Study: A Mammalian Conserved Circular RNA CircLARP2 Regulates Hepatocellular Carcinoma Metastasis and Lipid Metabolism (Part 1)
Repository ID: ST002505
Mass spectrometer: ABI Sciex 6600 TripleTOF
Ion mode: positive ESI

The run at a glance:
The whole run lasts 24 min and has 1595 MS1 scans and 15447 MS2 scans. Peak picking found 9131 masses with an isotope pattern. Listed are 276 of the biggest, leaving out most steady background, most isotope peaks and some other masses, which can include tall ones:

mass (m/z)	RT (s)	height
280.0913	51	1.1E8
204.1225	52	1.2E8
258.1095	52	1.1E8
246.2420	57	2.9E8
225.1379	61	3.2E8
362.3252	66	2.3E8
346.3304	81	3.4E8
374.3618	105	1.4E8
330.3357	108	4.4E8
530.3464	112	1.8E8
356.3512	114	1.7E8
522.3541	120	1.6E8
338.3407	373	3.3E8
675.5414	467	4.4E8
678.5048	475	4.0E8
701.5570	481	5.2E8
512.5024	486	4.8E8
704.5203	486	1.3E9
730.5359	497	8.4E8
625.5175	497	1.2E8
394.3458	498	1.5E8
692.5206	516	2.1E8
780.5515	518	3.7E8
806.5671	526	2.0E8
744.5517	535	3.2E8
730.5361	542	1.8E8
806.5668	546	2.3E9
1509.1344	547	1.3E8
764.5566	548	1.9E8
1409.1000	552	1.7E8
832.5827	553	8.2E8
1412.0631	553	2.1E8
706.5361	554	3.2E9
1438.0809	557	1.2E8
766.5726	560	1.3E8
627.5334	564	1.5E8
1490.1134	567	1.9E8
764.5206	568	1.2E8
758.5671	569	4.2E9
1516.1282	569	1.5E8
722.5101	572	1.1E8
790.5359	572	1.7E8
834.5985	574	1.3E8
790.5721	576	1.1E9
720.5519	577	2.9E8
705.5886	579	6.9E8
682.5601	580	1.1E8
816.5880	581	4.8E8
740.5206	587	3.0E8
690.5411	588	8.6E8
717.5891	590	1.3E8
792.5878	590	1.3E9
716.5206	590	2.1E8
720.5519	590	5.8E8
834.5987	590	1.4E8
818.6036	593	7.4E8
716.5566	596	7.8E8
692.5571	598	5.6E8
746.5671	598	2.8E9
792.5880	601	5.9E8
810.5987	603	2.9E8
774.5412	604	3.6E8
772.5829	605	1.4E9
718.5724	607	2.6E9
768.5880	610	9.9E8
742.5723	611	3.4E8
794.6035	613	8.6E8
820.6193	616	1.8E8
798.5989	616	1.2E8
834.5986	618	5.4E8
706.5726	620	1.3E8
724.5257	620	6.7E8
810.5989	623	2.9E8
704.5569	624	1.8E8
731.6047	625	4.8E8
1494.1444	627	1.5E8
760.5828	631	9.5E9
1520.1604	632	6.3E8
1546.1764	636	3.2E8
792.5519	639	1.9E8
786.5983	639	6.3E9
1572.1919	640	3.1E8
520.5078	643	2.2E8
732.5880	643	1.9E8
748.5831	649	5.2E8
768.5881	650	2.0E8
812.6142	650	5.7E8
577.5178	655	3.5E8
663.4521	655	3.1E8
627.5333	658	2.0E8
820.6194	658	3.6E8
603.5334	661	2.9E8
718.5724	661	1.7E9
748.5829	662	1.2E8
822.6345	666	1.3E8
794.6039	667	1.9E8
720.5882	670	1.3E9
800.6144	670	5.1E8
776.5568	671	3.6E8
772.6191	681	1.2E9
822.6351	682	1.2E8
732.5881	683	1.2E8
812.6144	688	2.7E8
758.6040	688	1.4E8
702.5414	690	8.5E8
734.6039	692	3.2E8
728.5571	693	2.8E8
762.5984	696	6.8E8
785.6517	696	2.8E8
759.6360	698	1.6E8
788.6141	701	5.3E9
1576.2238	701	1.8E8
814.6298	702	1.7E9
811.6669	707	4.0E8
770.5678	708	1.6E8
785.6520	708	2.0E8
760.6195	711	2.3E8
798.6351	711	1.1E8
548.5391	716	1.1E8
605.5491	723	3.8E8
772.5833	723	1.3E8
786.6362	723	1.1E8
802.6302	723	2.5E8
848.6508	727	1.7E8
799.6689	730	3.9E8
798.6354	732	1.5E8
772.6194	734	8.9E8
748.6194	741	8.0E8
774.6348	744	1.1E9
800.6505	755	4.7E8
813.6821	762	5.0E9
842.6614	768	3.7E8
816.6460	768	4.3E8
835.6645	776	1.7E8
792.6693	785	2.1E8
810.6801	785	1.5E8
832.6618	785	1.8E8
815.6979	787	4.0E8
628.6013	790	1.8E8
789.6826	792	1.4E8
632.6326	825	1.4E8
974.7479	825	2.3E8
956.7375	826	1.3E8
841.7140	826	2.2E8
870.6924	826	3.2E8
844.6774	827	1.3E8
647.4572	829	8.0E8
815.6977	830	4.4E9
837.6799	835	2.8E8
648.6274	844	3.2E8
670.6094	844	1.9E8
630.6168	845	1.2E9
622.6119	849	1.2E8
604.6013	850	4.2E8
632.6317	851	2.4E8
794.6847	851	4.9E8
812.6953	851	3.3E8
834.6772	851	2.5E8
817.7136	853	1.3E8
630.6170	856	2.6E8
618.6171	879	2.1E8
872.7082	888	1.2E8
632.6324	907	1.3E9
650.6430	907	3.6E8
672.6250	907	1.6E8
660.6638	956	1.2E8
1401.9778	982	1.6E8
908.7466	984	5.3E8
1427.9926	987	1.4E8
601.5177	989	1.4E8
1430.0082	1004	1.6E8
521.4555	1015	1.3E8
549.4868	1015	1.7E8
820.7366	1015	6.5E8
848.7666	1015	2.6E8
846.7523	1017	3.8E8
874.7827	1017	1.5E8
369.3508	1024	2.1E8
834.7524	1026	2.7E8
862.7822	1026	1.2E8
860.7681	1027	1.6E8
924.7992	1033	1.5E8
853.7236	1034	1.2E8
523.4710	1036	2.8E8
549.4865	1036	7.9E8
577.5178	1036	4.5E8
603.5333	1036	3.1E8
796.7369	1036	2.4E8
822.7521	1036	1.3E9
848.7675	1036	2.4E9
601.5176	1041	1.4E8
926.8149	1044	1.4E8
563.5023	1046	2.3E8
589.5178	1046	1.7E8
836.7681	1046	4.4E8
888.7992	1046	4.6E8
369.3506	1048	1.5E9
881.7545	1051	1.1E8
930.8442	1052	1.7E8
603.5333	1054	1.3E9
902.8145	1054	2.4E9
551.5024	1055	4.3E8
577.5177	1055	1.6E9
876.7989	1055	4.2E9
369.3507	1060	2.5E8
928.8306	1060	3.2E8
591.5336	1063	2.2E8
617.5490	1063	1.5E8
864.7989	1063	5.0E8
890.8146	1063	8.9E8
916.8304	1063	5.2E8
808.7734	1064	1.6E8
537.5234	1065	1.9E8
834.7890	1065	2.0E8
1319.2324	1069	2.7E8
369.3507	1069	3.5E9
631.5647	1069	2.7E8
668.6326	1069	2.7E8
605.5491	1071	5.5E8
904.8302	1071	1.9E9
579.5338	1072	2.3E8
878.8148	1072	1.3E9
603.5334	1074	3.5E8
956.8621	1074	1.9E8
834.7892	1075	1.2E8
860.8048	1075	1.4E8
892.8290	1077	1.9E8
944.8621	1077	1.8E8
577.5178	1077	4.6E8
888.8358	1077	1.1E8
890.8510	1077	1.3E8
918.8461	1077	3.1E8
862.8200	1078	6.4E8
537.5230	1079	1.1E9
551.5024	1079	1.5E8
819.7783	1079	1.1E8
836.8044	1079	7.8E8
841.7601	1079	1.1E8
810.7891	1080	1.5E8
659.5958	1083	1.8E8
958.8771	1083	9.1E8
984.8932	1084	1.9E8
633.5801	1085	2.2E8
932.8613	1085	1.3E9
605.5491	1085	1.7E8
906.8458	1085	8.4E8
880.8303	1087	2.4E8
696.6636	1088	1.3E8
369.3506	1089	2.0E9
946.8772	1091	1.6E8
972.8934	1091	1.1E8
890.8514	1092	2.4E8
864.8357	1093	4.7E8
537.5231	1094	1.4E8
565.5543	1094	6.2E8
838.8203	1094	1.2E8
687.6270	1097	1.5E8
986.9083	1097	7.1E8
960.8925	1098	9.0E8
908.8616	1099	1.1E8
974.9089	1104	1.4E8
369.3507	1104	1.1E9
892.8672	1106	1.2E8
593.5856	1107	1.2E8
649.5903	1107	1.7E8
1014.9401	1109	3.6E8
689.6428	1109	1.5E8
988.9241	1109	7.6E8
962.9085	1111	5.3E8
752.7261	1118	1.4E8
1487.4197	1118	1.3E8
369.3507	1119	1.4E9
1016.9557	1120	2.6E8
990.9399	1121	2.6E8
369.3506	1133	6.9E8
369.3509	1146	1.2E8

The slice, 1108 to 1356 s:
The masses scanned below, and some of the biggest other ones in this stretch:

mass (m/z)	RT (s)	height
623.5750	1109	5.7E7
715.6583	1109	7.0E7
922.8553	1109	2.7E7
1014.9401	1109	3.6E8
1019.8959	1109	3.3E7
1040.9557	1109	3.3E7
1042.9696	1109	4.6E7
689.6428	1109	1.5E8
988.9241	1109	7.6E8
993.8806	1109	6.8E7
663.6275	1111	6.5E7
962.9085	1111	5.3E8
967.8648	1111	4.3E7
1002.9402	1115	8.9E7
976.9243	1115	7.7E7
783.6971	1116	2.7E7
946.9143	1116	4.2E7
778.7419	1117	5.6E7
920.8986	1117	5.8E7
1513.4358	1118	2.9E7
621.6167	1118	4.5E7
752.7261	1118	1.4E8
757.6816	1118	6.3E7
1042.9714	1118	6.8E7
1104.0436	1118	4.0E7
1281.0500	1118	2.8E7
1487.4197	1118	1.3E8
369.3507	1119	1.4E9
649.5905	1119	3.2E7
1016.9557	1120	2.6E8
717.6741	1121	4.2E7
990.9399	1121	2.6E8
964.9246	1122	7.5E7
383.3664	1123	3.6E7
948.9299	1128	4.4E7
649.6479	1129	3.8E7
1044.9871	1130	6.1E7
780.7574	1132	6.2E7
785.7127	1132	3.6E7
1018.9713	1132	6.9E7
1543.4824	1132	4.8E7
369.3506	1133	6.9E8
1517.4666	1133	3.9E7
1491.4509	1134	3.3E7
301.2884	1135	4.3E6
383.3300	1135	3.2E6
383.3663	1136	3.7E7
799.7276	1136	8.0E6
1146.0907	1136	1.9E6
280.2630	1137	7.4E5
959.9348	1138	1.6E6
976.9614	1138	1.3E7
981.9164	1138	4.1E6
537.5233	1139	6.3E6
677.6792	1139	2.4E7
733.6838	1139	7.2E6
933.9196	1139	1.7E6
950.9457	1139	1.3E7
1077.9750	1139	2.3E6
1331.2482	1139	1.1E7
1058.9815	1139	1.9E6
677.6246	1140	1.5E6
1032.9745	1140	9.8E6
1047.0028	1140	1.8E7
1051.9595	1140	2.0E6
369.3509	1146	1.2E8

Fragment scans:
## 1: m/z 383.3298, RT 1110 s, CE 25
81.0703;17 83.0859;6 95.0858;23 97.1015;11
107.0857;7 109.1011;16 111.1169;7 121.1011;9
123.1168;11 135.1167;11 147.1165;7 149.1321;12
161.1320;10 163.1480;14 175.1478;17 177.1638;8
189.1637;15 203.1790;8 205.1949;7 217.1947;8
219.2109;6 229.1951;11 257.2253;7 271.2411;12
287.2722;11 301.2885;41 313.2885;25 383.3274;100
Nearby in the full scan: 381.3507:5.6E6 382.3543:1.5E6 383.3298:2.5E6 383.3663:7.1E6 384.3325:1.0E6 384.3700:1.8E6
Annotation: Ranked ion formulas (unconfirmed): C27H43O+ 0.88. If C27H43O+: assigned ions: 313.2885 C23H37+, 301.2885 C22H37+, 229.1951 C17H25+, 219.2109 C16H27+, 217.1947 C16H25+, 205.1949 C15H25+, 203.1790 C15H23+, 189.1637 C14H21+, 177.1638 C13H21+, 175.1478 C13H19+, 163.1480 C12H19+, 161.1320 C12H17+, 149.1321 C11H17+, 147.1165 C11H15+, 135.1167 C10H15+, 123.1168 C9H15+, 121.1011 C9H13+, 111.1169 C8H15+, 109.1011 C8H13+, 107.0857 C8H11+, 97.1015 C7H13+, 95.0858 C7H11+, 83.0859 C6H11+, 81.0703 C6H9+. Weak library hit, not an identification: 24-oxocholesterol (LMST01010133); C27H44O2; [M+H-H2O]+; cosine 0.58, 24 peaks. The spectrum may be mixed.

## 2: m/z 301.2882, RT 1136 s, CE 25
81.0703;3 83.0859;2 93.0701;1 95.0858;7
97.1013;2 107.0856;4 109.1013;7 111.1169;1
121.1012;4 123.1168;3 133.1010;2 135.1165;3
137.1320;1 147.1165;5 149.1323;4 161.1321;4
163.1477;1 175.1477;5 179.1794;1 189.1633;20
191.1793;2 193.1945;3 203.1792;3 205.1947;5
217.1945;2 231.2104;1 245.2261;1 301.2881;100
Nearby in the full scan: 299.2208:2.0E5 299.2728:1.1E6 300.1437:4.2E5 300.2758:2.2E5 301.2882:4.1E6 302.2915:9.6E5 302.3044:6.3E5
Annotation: Composition C22H37+; not identified further. Estimated probability 0.97.
Fragment ions:
- 301.2881 C22H37+ (precursor)
- 245.2261 C18H29+ (loss of C4H8)
- 231.2104 C17H27+ (loss of C5H10)
- 217.1945 C16H25+ (loss of C6H12)
- 205.1947 C15H25+ (loss of C7H12)
- 203.1792 C15H23+ (loss of C7H14)
- 193.1945 C14H25+
- 191.1793 C14H23+
- 189.1633 C14H21+
- 179.1794 C13H23+
- 175.1477 C13H19+
- 163.1477 C12H19+
- 161.1321 C12H17+
- 149.1323 C11H17+
- 147.1165 C11H15+
- 137.1320 C10H17+
- 135.1165 C10H15+
- 133.1010 C10H13+
- 123.1168 C9H15+
- 121.1012 C9H13+
- 111.1169 C8H15+
- 109.1013 C8H13+
- 107.0856 C8H11+
- 97.1013 C7H13+
- 95.0858 C7H11+
- 93.0701 C7H9+
- 83.0859 C6H11+
- 81.0703 C6H9+

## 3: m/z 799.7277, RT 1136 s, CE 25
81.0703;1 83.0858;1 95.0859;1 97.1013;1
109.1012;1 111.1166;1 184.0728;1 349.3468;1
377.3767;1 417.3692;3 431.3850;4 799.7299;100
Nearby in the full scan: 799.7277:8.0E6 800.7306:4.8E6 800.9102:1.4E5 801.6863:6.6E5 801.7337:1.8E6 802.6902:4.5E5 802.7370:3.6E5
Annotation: Fragments with one fitting formula: 111.1166 C8H15+, 109.1012 C8H13+, 97.1013 C7H13+, 95.0859 C7H11+, 83.0858 C6H11+, 81.0703 C6H9+.

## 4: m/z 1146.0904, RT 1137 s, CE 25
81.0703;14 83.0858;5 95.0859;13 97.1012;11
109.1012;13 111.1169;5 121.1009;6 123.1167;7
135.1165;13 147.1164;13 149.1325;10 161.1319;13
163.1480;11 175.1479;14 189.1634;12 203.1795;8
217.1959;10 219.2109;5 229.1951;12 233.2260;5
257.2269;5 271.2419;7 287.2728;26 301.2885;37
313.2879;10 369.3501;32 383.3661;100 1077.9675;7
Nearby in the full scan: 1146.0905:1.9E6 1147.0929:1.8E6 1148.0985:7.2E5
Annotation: Fragments with one fitting formula: 163.1480 C12H19+, 149.1325 C11H17+, 147.1164 C11H15+, 135.1165 C10H15+, 123.1167 C9H15+, 121.1009 C9H13+, 111.1169 C8H15+, 109.1012 C8H13+, 97.1012 C7H13+, 95.0859 C7H11+, 83.0858 C6H11+, 81.0703 C6H9+.

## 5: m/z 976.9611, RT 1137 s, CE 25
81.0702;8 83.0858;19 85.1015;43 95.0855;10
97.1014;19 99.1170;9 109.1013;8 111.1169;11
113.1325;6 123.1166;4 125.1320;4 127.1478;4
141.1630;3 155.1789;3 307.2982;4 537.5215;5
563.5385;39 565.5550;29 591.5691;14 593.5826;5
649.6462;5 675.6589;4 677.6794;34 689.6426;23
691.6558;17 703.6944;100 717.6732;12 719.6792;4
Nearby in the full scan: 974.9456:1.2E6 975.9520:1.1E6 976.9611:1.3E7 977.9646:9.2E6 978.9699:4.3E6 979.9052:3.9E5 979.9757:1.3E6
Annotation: Ion formula probably C63H126NO5+.
Fragment ions:
- 703.6944 C47H91O3+
- 677.6794 C45H89O3+
- 565.5550 C37H73O3+
- 563.5385 C37H71O3+
- 125.1320 C9H17+
- 113.1325 C8H17+
- 111.1169 C8H15+
- 109.1013 C8H13+
- 99.1170 C7H15+
- 97.1014 C7H13+
- 95.0855 C7H11+
- 85.1015 C6H13+
- 83.0858 C6H11+
- 81.0702 C6H9+

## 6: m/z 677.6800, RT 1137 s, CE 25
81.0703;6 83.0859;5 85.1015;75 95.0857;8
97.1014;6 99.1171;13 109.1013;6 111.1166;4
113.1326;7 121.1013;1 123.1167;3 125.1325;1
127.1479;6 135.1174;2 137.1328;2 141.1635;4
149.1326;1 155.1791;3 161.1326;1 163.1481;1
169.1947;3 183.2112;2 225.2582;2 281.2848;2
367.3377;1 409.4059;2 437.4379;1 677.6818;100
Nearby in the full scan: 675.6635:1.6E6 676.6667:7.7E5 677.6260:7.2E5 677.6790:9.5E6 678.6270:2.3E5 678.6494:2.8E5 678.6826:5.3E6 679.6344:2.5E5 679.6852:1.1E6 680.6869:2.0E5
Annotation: Elutes with scan 5, whose fragments include this mass, so it may be a piece broken off in the ion source. Without that clue: Ranked ion formulas (unconfirmed): C45H89O3+ 0.89. The first would be C45H88O3 as [M+H]+. If C45H89O3+: assigned product ions: 169.1947 C12H25+, 155.1791 C11H23+, 141.1635 C10H21+, 127.1479 C9H19+, 123.1167 C9H15+, 113.1326 C8H17+, 111.1166 C8H15+, 109.1013 C8H13+, 99.1171 C7H15+, 97.1014 C7H13+, 95.0857 C7H11+, 85.1015 C6H13+, 83.0859 C6H11+, 81.0703 C6H9+.

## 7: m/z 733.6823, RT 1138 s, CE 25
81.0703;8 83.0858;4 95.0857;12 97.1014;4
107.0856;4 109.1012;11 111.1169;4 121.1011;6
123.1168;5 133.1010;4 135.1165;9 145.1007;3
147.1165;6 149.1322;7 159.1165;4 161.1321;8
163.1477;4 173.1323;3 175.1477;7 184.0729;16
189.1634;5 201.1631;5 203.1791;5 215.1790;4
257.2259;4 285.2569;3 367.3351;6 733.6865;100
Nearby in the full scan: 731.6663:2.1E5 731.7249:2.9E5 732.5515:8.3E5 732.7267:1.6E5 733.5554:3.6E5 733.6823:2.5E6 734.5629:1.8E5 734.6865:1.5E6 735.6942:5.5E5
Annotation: Fragments with one fitting formula: 173.1323 C13H17+, 163.1477 C12H19+, 161.1321 C12H17+, 159.1165 C12H15+, 149.1322 C11H17+, 147.1165 C11H15+, 135.1165 C10H15+, 133.1010 C10H13+, 123.1168 C9H15+, 121.1011 C9H13+, 111.1169 C8H15+, 109.1012 C8H13+, 107.0856 C8H11+, 97.1014 C7H13+, 95.0857 C7H11+, 83.0858 C6H11+, 81.0703 C6H9+.

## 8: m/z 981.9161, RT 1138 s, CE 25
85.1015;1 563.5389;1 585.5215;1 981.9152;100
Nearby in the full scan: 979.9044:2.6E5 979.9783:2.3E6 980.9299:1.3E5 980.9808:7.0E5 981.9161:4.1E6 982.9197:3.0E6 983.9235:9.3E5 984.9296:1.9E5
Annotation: Appears at about the same time as scan 5, and the two masses fit one molecule, C63H122O5, as [M+NH4]+ there and [M+Na]+ here. The ion is then C63H122NaO5+.
Fragment ions:
- 981.9152 C63H122NaO5+ (precursor)
- 585.5215 C37H70NaO3+
- 85.1015 C6H13+

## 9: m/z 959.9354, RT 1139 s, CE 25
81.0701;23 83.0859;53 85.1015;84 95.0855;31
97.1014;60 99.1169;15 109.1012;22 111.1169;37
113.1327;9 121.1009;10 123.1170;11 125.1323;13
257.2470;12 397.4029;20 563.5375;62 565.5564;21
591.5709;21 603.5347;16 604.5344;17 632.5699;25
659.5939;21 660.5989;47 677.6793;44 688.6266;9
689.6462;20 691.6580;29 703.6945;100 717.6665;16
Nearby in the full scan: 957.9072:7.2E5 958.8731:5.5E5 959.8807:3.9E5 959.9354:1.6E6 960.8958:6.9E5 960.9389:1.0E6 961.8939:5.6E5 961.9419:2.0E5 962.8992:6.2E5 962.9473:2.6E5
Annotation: Elutes with scan 5, and together they fit one molecule, C63H122O5, as [M+NH4]+ there and [M+H]+ here. That would make the ion C63H123O5+.
Fragment ions:
- 703.6945 C47H91O3+
- 689.6462 C45H85O4+
- 677.6793 C45H89O3+
- 591.5709 C39H75O3+
- 565.5564 C37H73O3+
- 257.2470 C16H33O2+
- 125.1323 C9H17+
- 123.1170 C9H15+
- 121.1009 C9H13+
- 113.1327 C8H17+
- 111.1169 C8H15+
- 109.1012 C8H13+
- 99.1169 C7H15+
- 97.1014 C7H13+
- 95.0855 C7H11+
- 85.1015 C6H13+
- 83.0859 C6H11+
- 81.0701 C6H9+

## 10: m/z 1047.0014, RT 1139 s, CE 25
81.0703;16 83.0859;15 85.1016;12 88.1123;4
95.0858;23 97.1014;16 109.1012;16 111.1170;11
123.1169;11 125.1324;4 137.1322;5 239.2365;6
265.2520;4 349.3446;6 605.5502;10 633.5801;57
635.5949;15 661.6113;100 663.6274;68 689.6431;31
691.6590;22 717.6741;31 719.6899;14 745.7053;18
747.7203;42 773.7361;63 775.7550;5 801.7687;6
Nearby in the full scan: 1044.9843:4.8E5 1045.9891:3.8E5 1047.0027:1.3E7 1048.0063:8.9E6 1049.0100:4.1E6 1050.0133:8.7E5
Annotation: Ion formula probably C67H132NO6+.
Fragment ions:
- 801.7687 C53H101O4+
- 775.7550 C51H99O4+
- 773.7361 C51H97O4+
- 745.7053 C49H93O4+
- 719.6899 C47H91O4+
- 717.6741 C47H89O4+
- 691.6590 C45H87O4+
- 689.6431 C45H85O4+
- 663.6274 C43H83O4+
- 661.6113 C43H81O4+
- 633.5801 C41H77O4+
- 605.5502 C39H73O4+
- 265.2520 C18H33O+
- 239.2365 C16H31O+
- 137.1322 C10H17+
- 123.1169 C9H15+
- 111.1170 C8H15+
- 109.1012 C8H13+
- 97.1014 C7H13+
- 95.0858 C7H11+
- 85.1016 C6H13+
- 83.0859 C6H11+
- 81.0703 C6H9+

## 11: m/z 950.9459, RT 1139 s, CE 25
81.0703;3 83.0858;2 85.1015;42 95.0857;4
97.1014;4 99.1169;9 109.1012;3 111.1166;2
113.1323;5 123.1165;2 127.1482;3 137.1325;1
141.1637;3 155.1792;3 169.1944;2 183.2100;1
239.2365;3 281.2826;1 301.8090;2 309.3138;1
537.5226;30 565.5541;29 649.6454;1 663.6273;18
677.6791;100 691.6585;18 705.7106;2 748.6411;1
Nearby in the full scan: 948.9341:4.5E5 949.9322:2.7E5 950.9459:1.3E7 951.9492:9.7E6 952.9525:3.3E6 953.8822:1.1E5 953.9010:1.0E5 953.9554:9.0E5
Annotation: Ion formula probably C61H124NO5+.
Fragment ions:
- 677.6791 C45H89O3+
- 565.5541 C37H73O3+
- 113.1323 C8H17+
- 99.1169 C7H15+
- 85.1015 C6H13+

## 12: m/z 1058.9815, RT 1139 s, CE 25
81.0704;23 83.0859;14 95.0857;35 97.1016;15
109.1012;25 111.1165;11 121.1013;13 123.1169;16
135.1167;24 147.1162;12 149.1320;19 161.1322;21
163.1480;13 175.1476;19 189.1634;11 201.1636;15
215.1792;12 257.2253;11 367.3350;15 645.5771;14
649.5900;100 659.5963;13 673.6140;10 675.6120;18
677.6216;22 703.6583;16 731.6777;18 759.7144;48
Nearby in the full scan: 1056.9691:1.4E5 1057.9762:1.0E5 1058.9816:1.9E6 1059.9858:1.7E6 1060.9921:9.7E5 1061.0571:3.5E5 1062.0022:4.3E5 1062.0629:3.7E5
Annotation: Fragments with one fitting formula: 163.1480 C12H19+, 161.1322 C12H17+, 135.1167 C10H15+, 123.1169 C9H15+, 121.1013 C9H13+, 111.1165 C8H15+, 109.1012 C8H13+, 97.1016 C7H13+, 95.0857 C7H11+, 83.0859 C6H11+, 81.0704 C6H9+.

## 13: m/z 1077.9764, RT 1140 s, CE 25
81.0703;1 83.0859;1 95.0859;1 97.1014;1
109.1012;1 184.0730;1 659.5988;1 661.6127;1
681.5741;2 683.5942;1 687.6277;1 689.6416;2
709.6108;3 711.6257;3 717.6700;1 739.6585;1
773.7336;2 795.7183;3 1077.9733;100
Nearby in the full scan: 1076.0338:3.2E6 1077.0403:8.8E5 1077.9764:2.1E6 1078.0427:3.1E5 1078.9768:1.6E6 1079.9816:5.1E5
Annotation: Ion formula probably C69H130NaO6+.
Fragment ions:
- 1077.9733 C69H130NaO6+ (precursor)
- 795.7183 C51H96NaO4+
- 711.6257 C45H84NaO4+
- 709.6108 C45H82NaO4+
- 689.6416 C43H86NaO4+
- 683.5942 C43H80NaO4+
- 659.5988 C43H79O4+
- 109.1012 C8H13+
- 97.1014 C7H13+
- 95.0859 C7H11+
- 83.0859 C6H11+
- 81.0703 C6H9+

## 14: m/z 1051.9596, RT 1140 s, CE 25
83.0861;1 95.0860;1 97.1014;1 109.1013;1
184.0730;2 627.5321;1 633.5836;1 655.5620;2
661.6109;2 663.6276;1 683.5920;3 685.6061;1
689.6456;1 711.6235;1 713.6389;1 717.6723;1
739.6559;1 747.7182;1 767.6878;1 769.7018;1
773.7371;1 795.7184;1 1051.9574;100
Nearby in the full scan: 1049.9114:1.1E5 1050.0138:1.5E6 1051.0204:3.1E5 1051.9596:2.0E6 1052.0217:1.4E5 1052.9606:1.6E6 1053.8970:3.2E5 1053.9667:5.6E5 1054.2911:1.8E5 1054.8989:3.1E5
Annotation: Fragments with one fitting formula: 109.1013 C8H13+, 97.1014 C7H13+, 95.0860 C7H11+.

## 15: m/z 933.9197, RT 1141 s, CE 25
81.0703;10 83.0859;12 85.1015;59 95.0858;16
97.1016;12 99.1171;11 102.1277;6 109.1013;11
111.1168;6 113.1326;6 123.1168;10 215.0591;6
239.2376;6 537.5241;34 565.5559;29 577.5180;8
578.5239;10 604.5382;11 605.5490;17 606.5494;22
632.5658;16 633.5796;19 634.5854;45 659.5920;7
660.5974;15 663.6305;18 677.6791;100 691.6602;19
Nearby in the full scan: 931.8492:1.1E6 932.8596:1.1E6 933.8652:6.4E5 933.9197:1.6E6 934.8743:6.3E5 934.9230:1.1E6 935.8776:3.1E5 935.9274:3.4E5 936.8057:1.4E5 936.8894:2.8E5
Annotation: Fragments with one fitting formula: 123.1168 C9H15+, 113.1326 C8H17+, 111.1168 C8H15+, 109.1013 C8H13+, 102.1277 C6H16N+, 99.1171 C7H15+, 97.1016 C7H13+, 95.0858 C7H11+, 85.1015 C6H13+, 83.0859 C6H11+, 81.0703 C6H9+.

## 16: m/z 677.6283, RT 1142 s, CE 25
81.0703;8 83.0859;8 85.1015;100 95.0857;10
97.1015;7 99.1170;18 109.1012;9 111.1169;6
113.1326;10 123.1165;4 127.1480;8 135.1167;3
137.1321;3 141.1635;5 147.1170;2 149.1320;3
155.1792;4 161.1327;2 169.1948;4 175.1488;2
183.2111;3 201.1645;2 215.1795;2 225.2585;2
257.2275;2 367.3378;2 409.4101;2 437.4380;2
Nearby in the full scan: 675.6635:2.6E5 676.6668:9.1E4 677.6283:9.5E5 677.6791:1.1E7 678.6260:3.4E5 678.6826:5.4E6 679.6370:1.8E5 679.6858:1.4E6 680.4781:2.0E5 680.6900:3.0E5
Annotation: Fragments with one fitting formula: 141.1635 C10H21+, 127.1480 C9H19+, 113.1326 C8H17+, 111.1169 C8H15+, 109.1012 C8H13+, 99.1170 C7H15+, 97.1015 C7H13+, 95.0857 C7H11+, 85.1015 C6H13+, 83.0859 C6H11+, 81.0703 C6H9+. Ranked ion formulas (unconfirmed): C41H81N4O3+ 0.15. The spectrum may be mixed.

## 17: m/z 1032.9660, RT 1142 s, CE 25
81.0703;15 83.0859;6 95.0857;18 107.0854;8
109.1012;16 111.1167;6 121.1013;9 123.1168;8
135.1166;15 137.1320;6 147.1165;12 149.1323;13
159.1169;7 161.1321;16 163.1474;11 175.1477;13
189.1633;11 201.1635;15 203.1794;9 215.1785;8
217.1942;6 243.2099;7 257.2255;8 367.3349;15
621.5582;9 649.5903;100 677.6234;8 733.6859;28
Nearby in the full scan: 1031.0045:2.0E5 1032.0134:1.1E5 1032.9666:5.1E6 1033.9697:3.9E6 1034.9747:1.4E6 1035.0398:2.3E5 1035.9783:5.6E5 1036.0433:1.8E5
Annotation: Ion formula probably C69H126NO4+. Estimated probability 0.59.
Fragment ions:
- 733.6859 C51H89O2+
- 677.6234 C47H81O2+
- 649.5903 C45H77O2+
- 243.2099 C18H27+
- 203.1794 C15H23+
- 201.1635 C15H21+
- 189.1633 C14H21+
- 175.1477 C13H19+
- 163.1474 C12H19+
- 161.1321 C12H17+
- 159.1169 C12H15+
- 149.1323 C11H17+
- 147.1165 C11H15+
- 137.1320 C10H17+
- 135.1166 C10H15+
- 123.1168 C9H15+
- 121.1013 C9H13+
- 111.1167 C8H15+
- 109.1012 C8H13+
- 107.0854 C8H11+
- 95.0857 C7H11+
- 83.0859 C6H11+
- 81.0703 C6H9+
Ranked candidates for C69H122O4 [M+NH4]+:
- CCCCCCCCC=CCCCCCCCCCCCCCC(=O)OC1CCC2(C)C(=CCC3C2CCC2(C)C(C(C)C(CCC(C)C)OC(=O)CCCCCCCC=CCCCCCCCC)CCC32)C1 (in silico) (0.05)
- CCCCCCCCC=CCCCCCCCC(=O)OCCCCCCCCC=CCCCCCCCCCCCCCC(=O)OC1CCC2(C)C(=CCC3C2CCC2(C)C(C(C)CCCC(C)C)CCC32)C1 (in silico) (0.04)
- CCCCCCCCC=CCCCCCCCCCCCCCC(=O)OC1CCC2(C)C(=CCC3C2CCC2(C)C(C(C)CCCC(C)COC(=O)CCCCCCCC=CCCCCCCCC)CCC32)C1 (in silico) (0.03)
- none of these (0.88)

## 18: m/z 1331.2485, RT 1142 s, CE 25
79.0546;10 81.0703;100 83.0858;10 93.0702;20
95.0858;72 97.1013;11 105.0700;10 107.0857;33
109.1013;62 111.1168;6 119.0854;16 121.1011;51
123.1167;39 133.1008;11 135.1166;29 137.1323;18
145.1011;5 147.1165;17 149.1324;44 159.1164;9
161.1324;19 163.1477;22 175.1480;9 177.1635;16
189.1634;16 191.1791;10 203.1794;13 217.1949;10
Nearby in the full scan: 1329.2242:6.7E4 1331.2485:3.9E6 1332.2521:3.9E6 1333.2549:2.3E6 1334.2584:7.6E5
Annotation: Fragments with one fitting formula: 163.1477 C12H19+, 161.1324 C12H17+, 159.1164 C12H15+, 149.1324 C11H17+, 147.1165 C11H15+, 145.1011 C11H13+, 137.1323 C10H17+, 135.1166 C10H15+, 133.1008 C10H13+, 123.1167 C9H15+, 121.1011 C9H13+, 119.0854 C9H11+, 111.1168 C8H15+, 109.1013 C8H13+, 107.0857 C8H11+, 105.0700 C8H9+, 97.1013 C7H13+, 95.0858 C7H11+, 93.0702 C7H9+, 83.0858 C6H11+, 81.0703 C6H9+, 79.0546 C6H7+.

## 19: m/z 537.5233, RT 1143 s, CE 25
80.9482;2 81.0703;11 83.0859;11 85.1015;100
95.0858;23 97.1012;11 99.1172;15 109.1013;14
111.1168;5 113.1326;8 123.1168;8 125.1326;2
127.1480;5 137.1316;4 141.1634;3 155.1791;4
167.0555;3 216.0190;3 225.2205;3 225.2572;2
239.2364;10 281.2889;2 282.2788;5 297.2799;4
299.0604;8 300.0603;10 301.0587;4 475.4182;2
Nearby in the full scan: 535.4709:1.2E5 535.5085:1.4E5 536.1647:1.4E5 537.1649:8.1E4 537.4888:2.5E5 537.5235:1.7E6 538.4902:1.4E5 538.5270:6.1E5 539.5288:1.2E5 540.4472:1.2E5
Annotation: The ion is best explained as C35H69O3+.
Fragment ions:
- 239.2364 C16H31O+
- 127.1480 C9H19+
- 123.1168 C9H15+
- 113.1326 C8H17+
- 111.1168 C8H15+
- 109.1013 C8H13+
- 99.1172 C7H15+
- 97.1012 C7H13+
- 95.0858 C7H11+
- 85.1015 C6H13+
- 83.0859 C6H11+
- 81.0703 C6H9+

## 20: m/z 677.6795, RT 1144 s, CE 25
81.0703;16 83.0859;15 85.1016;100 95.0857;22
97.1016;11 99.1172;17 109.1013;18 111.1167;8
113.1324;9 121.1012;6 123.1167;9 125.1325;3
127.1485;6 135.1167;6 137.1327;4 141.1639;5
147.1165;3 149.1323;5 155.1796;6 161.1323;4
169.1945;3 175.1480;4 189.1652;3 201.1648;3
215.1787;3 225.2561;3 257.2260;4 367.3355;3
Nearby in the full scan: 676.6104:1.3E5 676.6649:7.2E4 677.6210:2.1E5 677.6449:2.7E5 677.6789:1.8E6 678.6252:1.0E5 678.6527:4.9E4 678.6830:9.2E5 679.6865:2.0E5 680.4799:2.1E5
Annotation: Elutes with scan 5, whose fragments include this mass, so it may be a piece formed before the scan. From this scan alone: Level 4: C45H89O3+.
Fragment ions:
- 257.2260 C19H29+
- 161.1323 C12H17+
- 155.1796 C11H23+
- 149.1323 C11H17+
- 141.1639 C10H21+
- 137.1327 C10H17+
- 135.1167 C10H15+
- 127.1485 C9H19+
- 123.1167 C9H15+
- 121.1012 C9H13+
- 113.1324 C8H17+
- 111.1167 C8H15+
- 109.1013 C8H13+
- 99.1172 C7H15+
- 97.1016 C7H13+
- 95.0857 C7H11+
- 85.1016 C6H13+
- 83.0859 C6H11+
- 81.0703 C6H9+

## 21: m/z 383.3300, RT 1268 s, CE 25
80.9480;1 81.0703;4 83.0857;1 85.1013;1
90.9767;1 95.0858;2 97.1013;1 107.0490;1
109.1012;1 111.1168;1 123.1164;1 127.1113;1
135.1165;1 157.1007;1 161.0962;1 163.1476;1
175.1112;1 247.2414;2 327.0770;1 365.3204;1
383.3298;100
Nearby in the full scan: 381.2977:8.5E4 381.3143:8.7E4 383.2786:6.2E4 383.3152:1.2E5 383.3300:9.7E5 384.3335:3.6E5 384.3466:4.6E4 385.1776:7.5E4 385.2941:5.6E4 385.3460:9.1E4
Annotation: Composition C27H43O+; not identified further. Estimated probability 1.00.
Fragment ions:
- 383.3298 C27H43O+ (precursor)
- 365.3204 C27H41+ (loss of H2O)
- 247.2414 C18H31+
- 175.1112 C12H15O+
- 163.1476 C12H19+
- 161.0962 C11H13O+
- 157.1007 C12H13+
- 135.1165 C10H15+
- 127.1113 C8H15O+
- 123.1164 C9H15+
- 111.1168 C8H15+
- 109.1012 C8H13+
- 107.0490 C7H7O+
- 97.1013 C7H13+
- 95.0858 C7H11+
- 85.1013 C6H13+
- 83.0857 C6H11+
- 81.0703 C6H9+
Ranked candidates:
- 3,5-cholestadien-7-one, CC(C)CCCC(C)C1CCC2C3C(=O)C=C4C=CCCC4(C)C3CCC12C as [M+H]+ (0.18)
- Cholest-4,6-Dien-3-One, CC(C)CCCC(C)C1CCC2C3C=CC4=CC(=O)CCC4(C)C3CCC12C as [M+H]+ (0.18)
- CC(C)CCCC(C)C1CCC2C3C(C=O)=C4C=CCCC4(C)C3CCC12C as [M+H]+ (0.04)
- 7-Oxocholesterol, CC(C)CCCC(C)C1CCC2C3C(=O)C=C4CC(O)CCC4(C)C3CCC12C as [M+H-H2O]+ (0.04)
- none of these (0.56)

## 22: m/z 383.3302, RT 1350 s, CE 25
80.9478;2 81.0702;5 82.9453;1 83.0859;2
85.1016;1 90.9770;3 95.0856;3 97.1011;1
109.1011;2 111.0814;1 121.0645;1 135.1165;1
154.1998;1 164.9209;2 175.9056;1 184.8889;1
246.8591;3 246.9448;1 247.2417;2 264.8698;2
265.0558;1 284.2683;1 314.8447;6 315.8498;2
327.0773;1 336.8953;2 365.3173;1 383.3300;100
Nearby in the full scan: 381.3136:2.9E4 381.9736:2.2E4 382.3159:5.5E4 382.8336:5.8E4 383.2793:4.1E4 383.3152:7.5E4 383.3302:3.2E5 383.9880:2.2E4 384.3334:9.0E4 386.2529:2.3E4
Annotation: Ion formula probably C27H43O+. The call may need more than this one scan.

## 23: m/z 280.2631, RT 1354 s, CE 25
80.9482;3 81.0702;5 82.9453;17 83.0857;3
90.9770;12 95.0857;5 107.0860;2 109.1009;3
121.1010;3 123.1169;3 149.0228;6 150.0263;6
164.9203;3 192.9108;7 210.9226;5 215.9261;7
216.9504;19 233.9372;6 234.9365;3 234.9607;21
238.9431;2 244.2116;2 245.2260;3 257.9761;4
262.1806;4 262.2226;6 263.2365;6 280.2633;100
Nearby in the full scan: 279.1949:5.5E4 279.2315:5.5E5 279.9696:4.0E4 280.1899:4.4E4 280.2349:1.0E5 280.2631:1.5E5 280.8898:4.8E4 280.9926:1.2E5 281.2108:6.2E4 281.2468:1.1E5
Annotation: Ion formula probably C18H34NO+. Another ion of the same compound would help confirm this. The spectrum may be mixed.

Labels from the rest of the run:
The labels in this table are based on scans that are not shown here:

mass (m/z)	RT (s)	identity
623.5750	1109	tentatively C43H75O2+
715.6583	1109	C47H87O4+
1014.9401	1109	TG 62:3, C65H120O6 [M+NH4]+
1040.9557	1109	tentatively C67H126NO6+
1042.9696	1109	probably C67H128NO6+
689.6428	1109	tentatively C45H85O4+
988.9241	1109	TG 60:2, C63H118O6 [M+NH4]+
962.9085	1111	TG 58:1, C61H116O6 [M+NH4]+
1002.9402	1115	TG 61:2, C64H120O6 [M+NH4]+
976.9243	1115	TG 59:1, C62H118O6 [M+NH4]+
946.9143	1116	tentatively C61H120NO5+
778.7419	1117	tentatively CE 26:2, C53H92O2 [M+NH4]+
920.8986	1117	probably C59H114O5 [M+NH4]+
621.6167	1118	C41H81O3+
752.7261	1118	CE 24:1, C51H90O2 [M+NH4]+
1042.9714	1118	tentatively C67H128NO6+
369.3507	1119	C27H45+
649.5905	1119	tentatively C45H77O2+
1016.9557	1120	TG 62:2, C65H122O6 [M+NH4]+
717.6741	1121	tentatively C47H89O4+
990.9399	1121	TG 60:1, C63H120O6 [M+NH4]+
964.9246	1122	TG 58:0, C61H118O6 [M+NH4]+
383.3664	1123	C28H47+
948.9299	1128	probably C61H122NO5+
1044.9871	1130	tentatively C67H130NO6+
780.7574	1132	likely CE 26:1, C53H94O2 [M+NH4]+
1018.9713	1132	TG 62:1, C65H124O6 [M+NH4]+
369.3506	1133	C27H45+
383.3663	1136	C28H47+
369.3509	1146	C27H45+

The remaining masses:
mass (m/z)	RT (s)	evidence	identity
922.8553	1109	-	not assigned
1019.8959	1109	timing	probably [M+Na]+ of the molecule that gives 1014.9401 (TG 62:3)
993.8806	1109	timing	probably [M+Na]+ of the molecule that gives 988.9241 (TG 60:2)
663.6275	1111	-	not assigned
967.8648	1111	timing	probably [M+Na]+ of the molecule that gives 962.9085 (TG 58:1)
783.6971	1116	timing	probably [M+Na]+ of the molecule that gives 778.7419 (tentatively CE 26:2)
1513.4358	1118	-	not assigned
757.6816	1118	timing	probably [M+Na]+ of the molecule that gives 752.7261 (CE 24:1)
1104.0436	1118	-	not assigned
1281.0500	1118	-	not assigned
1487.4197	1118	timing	probably [2M+NH4]+ of the molecule that gives 752.7261 (CE 24:1)
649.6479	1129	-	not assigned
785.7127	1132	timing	probably [M+Na]+ of the molecule that gives 780.7574 (likely CE 26:1)
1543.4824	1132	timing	probably [2M+NH4]+ of the molecule that gives 780.7574 (likely CE 26:1)
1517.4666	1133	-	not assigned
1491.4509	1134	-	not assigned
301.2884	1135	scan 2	C22H37+
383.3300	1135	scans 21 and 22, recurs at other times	C27H43O+ (perhaps background, or a peak's tail)
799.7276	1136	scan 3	not assigned
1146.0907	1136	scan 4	not assigned
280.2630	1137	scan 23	tentatively C18H34NO+ (the spectrum may be mixed)
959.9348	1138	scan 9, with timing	probably [M+H]+ of the molecule that gives 976.9614 (tentatively C63H122O5)
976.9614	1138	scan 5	tentatively C63H126NO5+, which with 959.9348 and 981.9164 fits [M+NH4]+ of C63H122O5
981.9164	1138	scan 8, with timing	probably [M+Na]+ of the molecule that gives 976.9614 (tentatively C63H122O5)
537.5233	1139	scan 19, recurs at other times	C35H69O3+ (perhaps background, or a peak's tail)
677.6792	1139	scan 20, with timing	C45H89O3+, probably an in-source fragment of the molecule that gives 950.9457 (tentatively C61H124NO5+)
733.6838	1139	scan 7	not assigned
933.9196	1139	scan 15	not assigned
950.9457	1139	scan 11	tentatively C61H124NO5+
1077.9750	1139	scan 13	tentatively C69H130NaO6+
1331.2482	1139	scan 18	not assigned
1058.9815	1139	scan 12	not assigned
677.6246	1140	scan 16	not assigned
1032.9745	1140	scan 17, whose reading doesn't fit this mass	not assigned
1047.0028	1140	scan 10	tentatively C67H132NO6+
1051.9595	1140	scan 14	not assigned

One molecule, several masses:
- At 1109 s, 2 masses probably come from one molecule, TG 62:3 (C65H120O6): 1014.9401 [M+NH4]+ and 1019.8959 [M+Na]+.
- At 1109 s, 2 masses probably come from one molecule, TG 60:2 (C63H118O6): 988.9241 [M+NH4]+ and 993.8806 [M+Na]+.
- At 1111 s, 2 masses probably come from one molecule, TG 58:1 (C61H116O6): 962.9085 [M+NH4]+ and 967.8648 [M+Na]+.
- At 1117 s, 2 masses probably come from one molecule, tentatively CE 26:2 (C53H92O2): 778.7419 [M+NH4]+ and 783.6971 [M+Na]+.
- At 1118 s, 3 masses probably come from one molecule, CE 24:1 (C51H90O2): 752.7261 [M+NH4]+, 757.6816 [M+Na]+ and 1487.4197 [2M+NH4]+.
- At 1132 s, 3 masses probably come from one molecule, likely CE 26:1 (C53H94O2): 780.7574 [M+NH4]+, 785.7127 [M+Na]+ and 1543.4824 [2M+NH4]+.
- At 1138 s, 3 masses probably come from one molecule, C63H122O5: 976.9614 [M+NH4]+, 959.9348 [M+H]+ and 981.9164 [M+Na]+.